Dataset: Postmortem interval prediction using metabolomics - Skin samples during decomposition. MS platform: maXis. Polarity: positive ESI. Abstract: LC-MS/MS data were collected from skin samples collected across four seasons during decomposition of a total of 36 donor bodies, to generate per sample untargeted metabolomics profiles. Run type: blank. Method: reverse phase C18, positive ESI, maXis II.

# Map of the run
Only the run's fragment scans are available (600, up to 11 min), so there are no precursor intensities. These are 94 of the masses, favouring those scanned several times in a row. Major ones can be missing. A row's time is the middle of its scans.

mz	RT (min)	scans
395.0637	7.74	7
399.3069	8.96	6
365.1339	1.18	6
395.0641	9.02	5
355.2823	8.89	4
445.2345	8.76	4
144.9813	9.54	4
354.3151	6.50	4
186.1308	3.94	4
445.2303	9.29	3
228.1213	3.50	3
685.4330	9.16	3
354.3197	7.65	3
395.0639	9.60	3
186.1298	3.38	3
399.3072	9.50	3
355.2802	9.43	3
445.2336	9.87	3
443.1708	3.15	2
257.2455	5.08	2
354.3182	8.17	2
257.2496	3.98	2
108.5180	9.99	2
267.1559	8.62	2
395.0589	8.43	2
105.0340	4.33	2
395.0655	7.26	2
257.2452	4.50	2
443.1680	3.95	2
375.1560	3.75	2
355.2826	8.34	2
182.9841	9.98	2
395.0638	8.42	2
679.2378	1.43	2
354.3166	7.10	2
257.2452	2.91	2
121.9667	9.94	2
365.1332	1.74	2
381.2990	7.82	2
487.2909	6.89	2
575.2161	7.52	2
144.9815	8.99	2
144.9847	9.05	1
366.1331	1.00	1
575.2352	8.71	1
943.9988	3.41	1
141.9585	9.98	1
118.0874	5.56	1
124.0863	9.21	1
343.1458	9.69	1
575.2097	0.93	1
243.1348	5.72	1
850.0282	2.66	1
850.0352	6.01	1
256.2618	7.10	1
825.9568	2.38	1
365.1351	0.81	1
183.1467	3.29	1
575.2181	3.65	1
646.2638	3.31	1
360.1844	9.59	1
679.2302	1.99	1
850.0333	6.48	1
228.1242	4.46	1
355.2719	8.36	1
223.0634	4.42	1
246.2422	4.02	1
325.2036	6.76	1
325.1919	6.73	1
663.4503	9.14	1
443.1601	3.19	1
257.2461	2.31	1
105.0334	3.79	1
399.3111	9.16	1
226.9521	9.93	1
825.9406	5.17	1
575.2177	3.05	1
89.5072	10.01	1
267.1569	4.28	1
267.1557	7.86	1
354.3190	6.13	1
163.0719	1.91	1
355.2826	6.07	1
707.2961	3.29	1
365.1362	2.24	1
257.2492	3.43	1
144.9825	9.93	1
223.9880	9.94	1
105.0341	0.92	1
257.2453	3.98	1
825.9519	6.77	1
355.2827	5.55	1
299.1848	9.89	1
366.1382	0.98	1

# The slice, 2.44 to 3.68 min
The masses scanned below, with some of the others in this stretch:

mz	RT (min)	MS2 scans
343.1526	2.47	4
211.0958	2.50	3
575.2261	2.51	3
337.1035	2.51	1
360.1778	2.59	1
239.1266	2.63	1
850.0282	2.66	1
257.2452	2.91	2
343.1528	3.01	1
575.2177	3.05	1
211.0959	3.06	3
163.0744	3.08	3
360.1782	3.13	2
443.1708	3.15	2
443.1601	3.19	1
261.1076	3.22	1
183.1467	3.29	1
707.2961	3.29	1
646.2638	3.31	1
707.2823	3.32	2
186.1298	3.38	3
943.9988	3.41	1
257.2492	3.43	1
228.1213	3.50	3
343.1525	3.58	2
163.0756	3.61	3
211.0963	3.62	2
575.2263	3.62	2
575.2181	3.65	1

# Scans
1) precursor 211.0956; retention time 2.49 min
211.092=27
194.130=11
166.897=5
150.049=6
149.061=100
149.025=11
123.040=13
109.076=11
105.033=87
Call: [M+H]+ of C11H14O4, probably 2-(2-Hydroxyethoxy)ethyl benzoate, O=C(OCCOCCO)c1ccccc1. Likely class: Benzene and substituted derivatives.
Structure candidates for C11H14O4 [M+H]+, most likely first: 2-(2-Hydroxyethoxy)ethyl benzoate, O=C(OCCOCCO)c1ccccc1 (73%); other (27%)
Peak assignments: 105.033 C7H5O+ benzoyl; 149.025 C8H5O3+; 149.061 C9H9O2+ loss of C2H6O2

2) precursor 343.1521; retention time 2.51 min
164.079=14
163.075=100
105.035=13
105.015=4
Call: Tentatively Di(propylene glycol) dibenzoate, CC(COCC(C)OC(=O)c1ccccc1)OC(=O)c1ccccc1 or a related isomer (C20H22O5, [M+H]+). A better scan would help confirm this.
Structure candidates for C20H22O5 [M+H]+, most likely first: Di(propylene glycol) dibenzoate, CC(COCC(C)OC(=O)c1ccccc1)OC(=O)c1ccccc1 (40%); 2-(2-benzoyloxypropoxy)propyl benzoate, CC(COC(=O)c1ccccc1)OCC(C)OC(=O)c1ccccc1 (8%); 3-(3-benzoyloxypropoxy)propyl benzoate, O=C(OCCCOCCCOC(=O)c1ccccc1)c1ccccc1 (6%); other (46%)
Peak assignments: 105.035 C7H5O+; 163.075 C10H11O2+ loss of C10H12O3

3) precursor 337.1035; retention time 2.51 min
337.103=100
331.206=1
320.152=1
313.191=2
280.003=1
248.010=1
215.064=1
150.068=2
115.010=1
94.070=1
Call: Ion formula probably C18H18NaO5+. Another ion of the same compound would help confirm this.

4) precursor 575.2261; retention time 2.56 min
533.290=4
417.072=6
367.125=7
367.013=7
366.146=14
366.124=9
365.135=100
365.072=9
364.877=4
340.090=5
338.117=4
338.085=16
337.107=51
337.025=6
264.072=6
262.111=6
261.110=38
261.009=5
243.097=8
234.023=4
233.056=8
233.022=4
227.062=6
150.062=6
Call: C31H36NaO9+; most likely C31H36O9 as [M+Na]+. No structure assigned. A better scan would help confirm this.
Peak assignments: 233.056 C14H10NaO2+; 243.097 C13H16NaO3+

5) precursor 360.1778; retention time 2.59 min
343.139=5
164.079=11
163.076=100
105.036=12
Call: [M+NH4]+ of C20H22O5; best candidate, uncertain: Di(propylene glycol) dibenzoate, CC(COCC(C)OC(=O)c1ccccc1)OC(=O)c1ccccc1. Likely class: Benzene and substituted derivatives.
Structure candidates for C20H22O5 [M+NH4]+, most likely first: Di(propylene glycol) dibenzoate, CC(COCC(C)OC(=O)c1ccccc1)OC(=O)c1ccccc1 (63%); 2-(2-benzoyloxypropoxy)propyl benzoate, CC(COC(=O)c1ccccc1)OCC(C)OC(=O)c1ccccc1 (14%); 2-(1-benzoyloxypropan-2-yloxy)propyl benzoate, CC(COC(=O)c1ccccc1)OC(C)COC(=O)c1ccccc1 (6%); 3-(3-benzoyloxypropoxy)propyl benzoate, O=C(OCCCOCCCOC(=O)c1ccccc1)c1ccccc1 (4%); other (13%)
Peak assignments: 163.076 C10H11O2+ loss of C10H15NO3

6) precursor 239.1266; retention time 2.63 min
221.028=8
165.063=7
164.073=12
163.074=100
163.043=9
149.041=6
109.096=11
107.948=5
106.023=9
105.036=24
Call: C13H19O4+; most likely C13H18O4 as [M+H]+. No structure assigned. Likely class: Benzene and substituted derivatives. A better scan would help confirm this.
Peak assignments: 163.074 C10H11O2+ loss of C3H8O2

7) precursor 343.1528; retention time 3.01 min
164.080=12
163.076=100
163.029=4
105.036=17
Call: [M+H]+ of C20H22O5; probably Di(propylene glycol) dibenzoate, CC(COCC(C)OC(=O)c1ccccc1)OC(=O)c1ccccc1 or a near isomer. A better scan would help confirm this.
Structure candidates for C20H22O5 [M+H]+, most likely first: Di(propylene glycol) dibenzoate, CC(COCC(C)OC(=O)c1ccccc1)OC(=O)c1ccccc1 (35%); 2-(2-benzoyloxypropoxy)propyl benzoate, CC(COC(=O)c1ccccc1)OCC(C)OC(=O)c1ccccc1 (8%); other (57%)
Peak assignments: 163.076 C10H11O2+ loss of C10H12O3

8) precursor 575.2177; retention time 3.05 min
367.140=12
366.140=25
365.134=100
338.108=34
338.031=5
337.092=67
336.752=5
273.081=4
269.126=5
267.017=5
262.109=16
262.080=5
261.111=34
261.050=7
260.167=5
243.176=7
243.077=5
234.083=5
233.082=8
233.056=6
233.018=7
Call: Ion formula probably C31H36NaO9+. A better scan would help confirm this.
Peak assignments: 233.056 C14H10NaO2+; 233.082 C13H13O4+; 243.077 C16H12NaO+; 243.176 C17H23O+; 261.050 C15H10NaO3+; 269.126 C10H21O8+; 365.134 C20H22NaO5+

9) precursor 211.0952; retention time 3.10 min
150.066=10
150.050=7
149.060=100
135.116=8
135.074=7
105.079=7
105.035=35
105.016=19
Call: [M+H]+ of C11H14O4, probably 2-(2-Hydroxyethoxy)ethyl benzoate, O=C(OCCOCCO)c1ccccc1. Likely class: Benzene and substituted derivatives. A better scan would help confirm this.
Structure candidates for C11H14O4 [M+H]+, most likely first: 2-(2-Hydroxyethoxy)ethyl benzoate, O=C(OCCOCCO)c1ccccc1 (77%); other (23%)
Peak assignments: 149.060 C9H9O2+ loss of C2H6O2

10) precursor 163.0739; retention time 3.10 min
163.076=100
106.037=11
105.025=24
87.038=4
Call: Ion formula probably C10H11O2+. A better scan would help confirm this.

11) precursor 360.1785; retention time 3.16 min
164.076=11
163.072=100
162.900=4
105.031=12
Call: The ion is C20H26NO5+. A better scan would help confirm this. Much of the strong signal is not assigned to this ion.

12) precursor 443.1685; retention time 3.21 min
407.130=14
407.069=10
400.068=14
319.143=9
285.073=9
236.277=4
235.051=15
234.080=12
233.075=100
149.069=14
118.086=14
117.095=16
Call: Ion formula probably C22H28NaO8+. A better scan would help confirm this. Much of the strong signal is not assigned to this ion.

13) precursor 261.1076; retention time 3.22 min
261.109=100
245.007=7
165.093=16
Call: C13H18NaO4+; most likely C13H18O4 as [M+Na]+. No structure assigned. Likely class: Benzene and substituted derivatives. Another ion of the same compound would help confirm this.
Peak assignments: 165.093 C10H13O2+ loss of C3H5NaO2; 261.109 precursor

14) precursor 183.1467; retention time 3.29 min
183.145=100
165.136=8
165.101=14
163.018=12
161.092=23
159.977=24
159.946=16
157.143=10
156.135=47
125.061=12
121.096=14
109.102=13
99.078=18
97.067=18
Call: Mass differences fit H2O to 165.136.

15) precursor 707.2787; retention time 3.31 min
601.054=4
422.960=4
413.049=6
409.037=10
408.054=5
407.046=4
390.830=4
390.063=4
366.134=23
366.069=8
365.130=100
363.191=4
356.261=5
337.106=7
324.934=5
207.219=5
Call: Tentatively Di(propylene glycol) dibenzoate, CC(COCC(C)OC(=O)c1ccccc1)OC(=O)c1ccccc1 or a related isomer (C20H22O5, [2M+Na]+). Another ion of the same compound would help confirm this.
Peak assignments: 363.191 C22H28NaO3+

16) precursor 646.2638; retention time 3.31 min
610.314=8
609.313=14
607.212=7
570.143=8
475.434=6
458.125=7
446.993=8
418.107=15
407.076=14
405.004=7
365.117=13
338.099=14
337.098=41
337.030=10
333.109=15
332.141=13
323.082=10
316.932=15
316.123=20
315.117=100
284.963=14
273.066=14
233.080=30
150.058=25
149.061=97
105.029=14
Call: Ion formula probably C36H40NO10+. Another ion of the same compound would help confirm this.
Peak assignments: 149.061 C9H9O2+; 233.080 C13H13O4+; 315.117 C25H15+; 316.123 C10H22NO10+; 333.109 C21H17O4+; 365.117 C25H17O3+; 407.076 C22H15O8+; 458.125 C26H20NO7+ loss of C10H20O3

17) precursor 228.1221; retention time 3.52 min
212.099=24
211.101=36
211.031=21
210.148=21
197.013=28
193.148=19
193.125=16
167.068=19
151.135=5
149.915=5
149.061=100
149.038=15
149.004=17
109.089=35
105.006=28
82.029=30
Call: Ion formula probably C11H18NO4+. Much of the strong signal is not assigned to this ion.

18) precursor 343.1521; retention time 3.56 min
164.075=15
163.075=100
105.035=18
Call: [M+H]+ of C20H22O5; best candidate, uncertain: Di(propylene glycol) dibenzoate, CC(COCC(C)OC(=O)c1ccccc1)OC(=O)c1ccccc1. A better scan would help confirm this.
Structure candidates for C20H22O5 [M+H]+, most likely first: Di(propylene glycol) dibenzoate, CC(COCC(C)OC(=O)c1ccccc1)OC(=O)c1ccccc1 (56%); 2-(2-benzoyloxypropoxy)propyl benzoate, CC(COC(=O)c1ccccc1)OCC(C)OC(=O)c1ccccc1 (7%); 3-(3-benzoyloxypropoxy)propyl benzoate, O=C(OCCCOCCCOC(=O)c1ccccc1)c1ccccc1 (4%); other (33%)
Peak assignments: 105.035 C7H5O+; 163.075 C10H11O2+ loss of C10H12O3

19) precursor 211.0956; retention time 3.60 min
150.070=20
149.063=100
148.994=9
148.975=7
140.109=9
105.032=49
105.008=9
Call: The ion is C11H15O4+. A better scan would help confirm this. Much of the strong signal is not assigned to this ion.

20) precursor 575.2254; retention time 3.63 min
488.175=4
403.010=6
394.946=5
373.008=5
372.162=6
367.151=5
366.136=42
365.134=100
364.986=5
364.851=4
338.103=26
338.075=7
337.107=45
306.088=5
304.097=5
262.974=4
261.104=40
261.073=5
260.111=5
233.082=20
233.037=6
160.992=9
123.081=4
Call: C31H36NaO9+; most likely C31H36O9 as [M+Na]+. No structure assigned. A better scan would help confirm this.
Peak assignments: 123.081 C8H11O+; 233.082 C13H13O4+; 365.134 C20H22NaO5+

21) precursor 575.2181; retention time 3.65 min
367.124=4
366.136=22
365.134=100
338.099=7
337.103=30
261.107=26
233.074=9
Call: C31H36NaO9+; most likely C31H36O9 as [M+Na]+. No structure assigned.
Peak assignments: 261.107 C13H18NaO4+; 337.103 C18H18NaO5+; 365.134 C20H22NaO5+

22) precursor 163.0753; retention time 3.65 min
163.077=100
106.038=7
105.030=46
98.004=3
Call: Ion formula probably C10H11O2+. May be an in-source fragment.

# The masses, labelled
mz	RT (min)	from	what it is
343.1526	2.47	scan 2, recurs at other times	tentatively Di(propylene glycol) dibenzoate or an isomer, C20H22O5 [M+H]+, usually a lab contaminant (perhaps background, or a peak's tail)
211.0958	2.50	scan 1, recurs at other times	likely 2-(2-Hydroxyethoxy)ethyl benzoate, C11H14O4 [M+H]+, usually a lab contaminant (perhaps background, or a peak's tail)
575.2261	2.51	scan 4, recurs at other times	probably C31H36O9 [M+Na]+ (perhaps background, or a peak's tail)
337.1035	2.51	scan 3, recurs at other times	tentatively C18H18NaO5+ (perhaps background, or a peak's tail)
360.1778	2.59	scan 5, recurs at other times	tentatively Di(propylene glycol) dibenzoate, C20H22O5 [M+NH4]+, usually a lab contaminant (perhaps background, or a peak's tail)
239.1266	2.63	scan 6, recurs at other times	probably C13H18O4 [M+H]+ (perhaps background, or a peak's tail)
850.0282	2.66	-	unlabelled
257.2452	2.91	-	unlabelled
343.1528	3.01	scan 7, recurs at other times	likely Di(propylene glycol) dibenzoate or an isomer, C20H22O5 [M+H]+, usually a lab contaminant (perhaps background, or a peak's tail)
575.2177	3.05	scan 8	tentatively C31H36NaO9+
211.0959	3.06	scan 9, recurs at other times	likely 2-(2-Hydroxyethoxy)ethyl benzoate, C11H14O4 [M+H]+, usually a lab contaminant (perhaps background, or a peak's tail)
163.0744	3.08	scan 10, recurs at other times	tentatively C10H11O2+ (perhaps background, or a peak's tail)
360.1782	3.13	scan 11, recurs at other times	probably C20H26NO5+ (the spectrum may be mixed) (perhaps background, or a peak's tail)
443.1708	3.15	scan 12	tentatively C22H28NaO8+ (the spectrum may be mixed)
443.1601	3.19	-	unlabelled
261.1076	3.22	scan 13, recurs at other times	probably C13H18O4 [M+Na]+ (perhaps background, or a peak's tail)
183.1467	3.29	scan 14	unlabelled
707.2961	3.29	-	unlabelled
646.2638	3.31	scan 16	tentatively C36H40NO10+
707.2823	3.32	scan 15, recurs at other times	tentatively Di(propylene glycol) dibenzoate or an isomer, C20H22O5 [2M+Na]+, usually a lab contaminant (perhaps background, or a peak's tail)
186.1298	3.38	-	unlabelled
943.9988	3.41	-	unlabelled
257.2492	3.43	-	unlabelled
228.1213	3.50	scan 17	tentatively C11H18NO4+ (the spectrum may be mixed)
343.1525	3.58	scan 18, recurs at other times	tentatively Di(propylene glycol) dibenzoate, C20H22O5 [M+H]+, usually a lab contaminant (perhaps background, or a peak's tail)
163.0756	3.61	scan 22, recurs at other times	tentatively C10H11O2+ (perhaps background, or a peak's tail)
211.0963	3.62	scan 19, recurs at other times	probably C11H15O4+ (the spectrum may be mixed) (perhaps background, or a peak's tail)
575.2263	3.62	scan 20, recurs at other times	probably C31H36O9 [M+Na]+ (perhaps background, or a peak's tail)
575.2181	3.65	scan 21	probably C31H36O9 [M+Na]+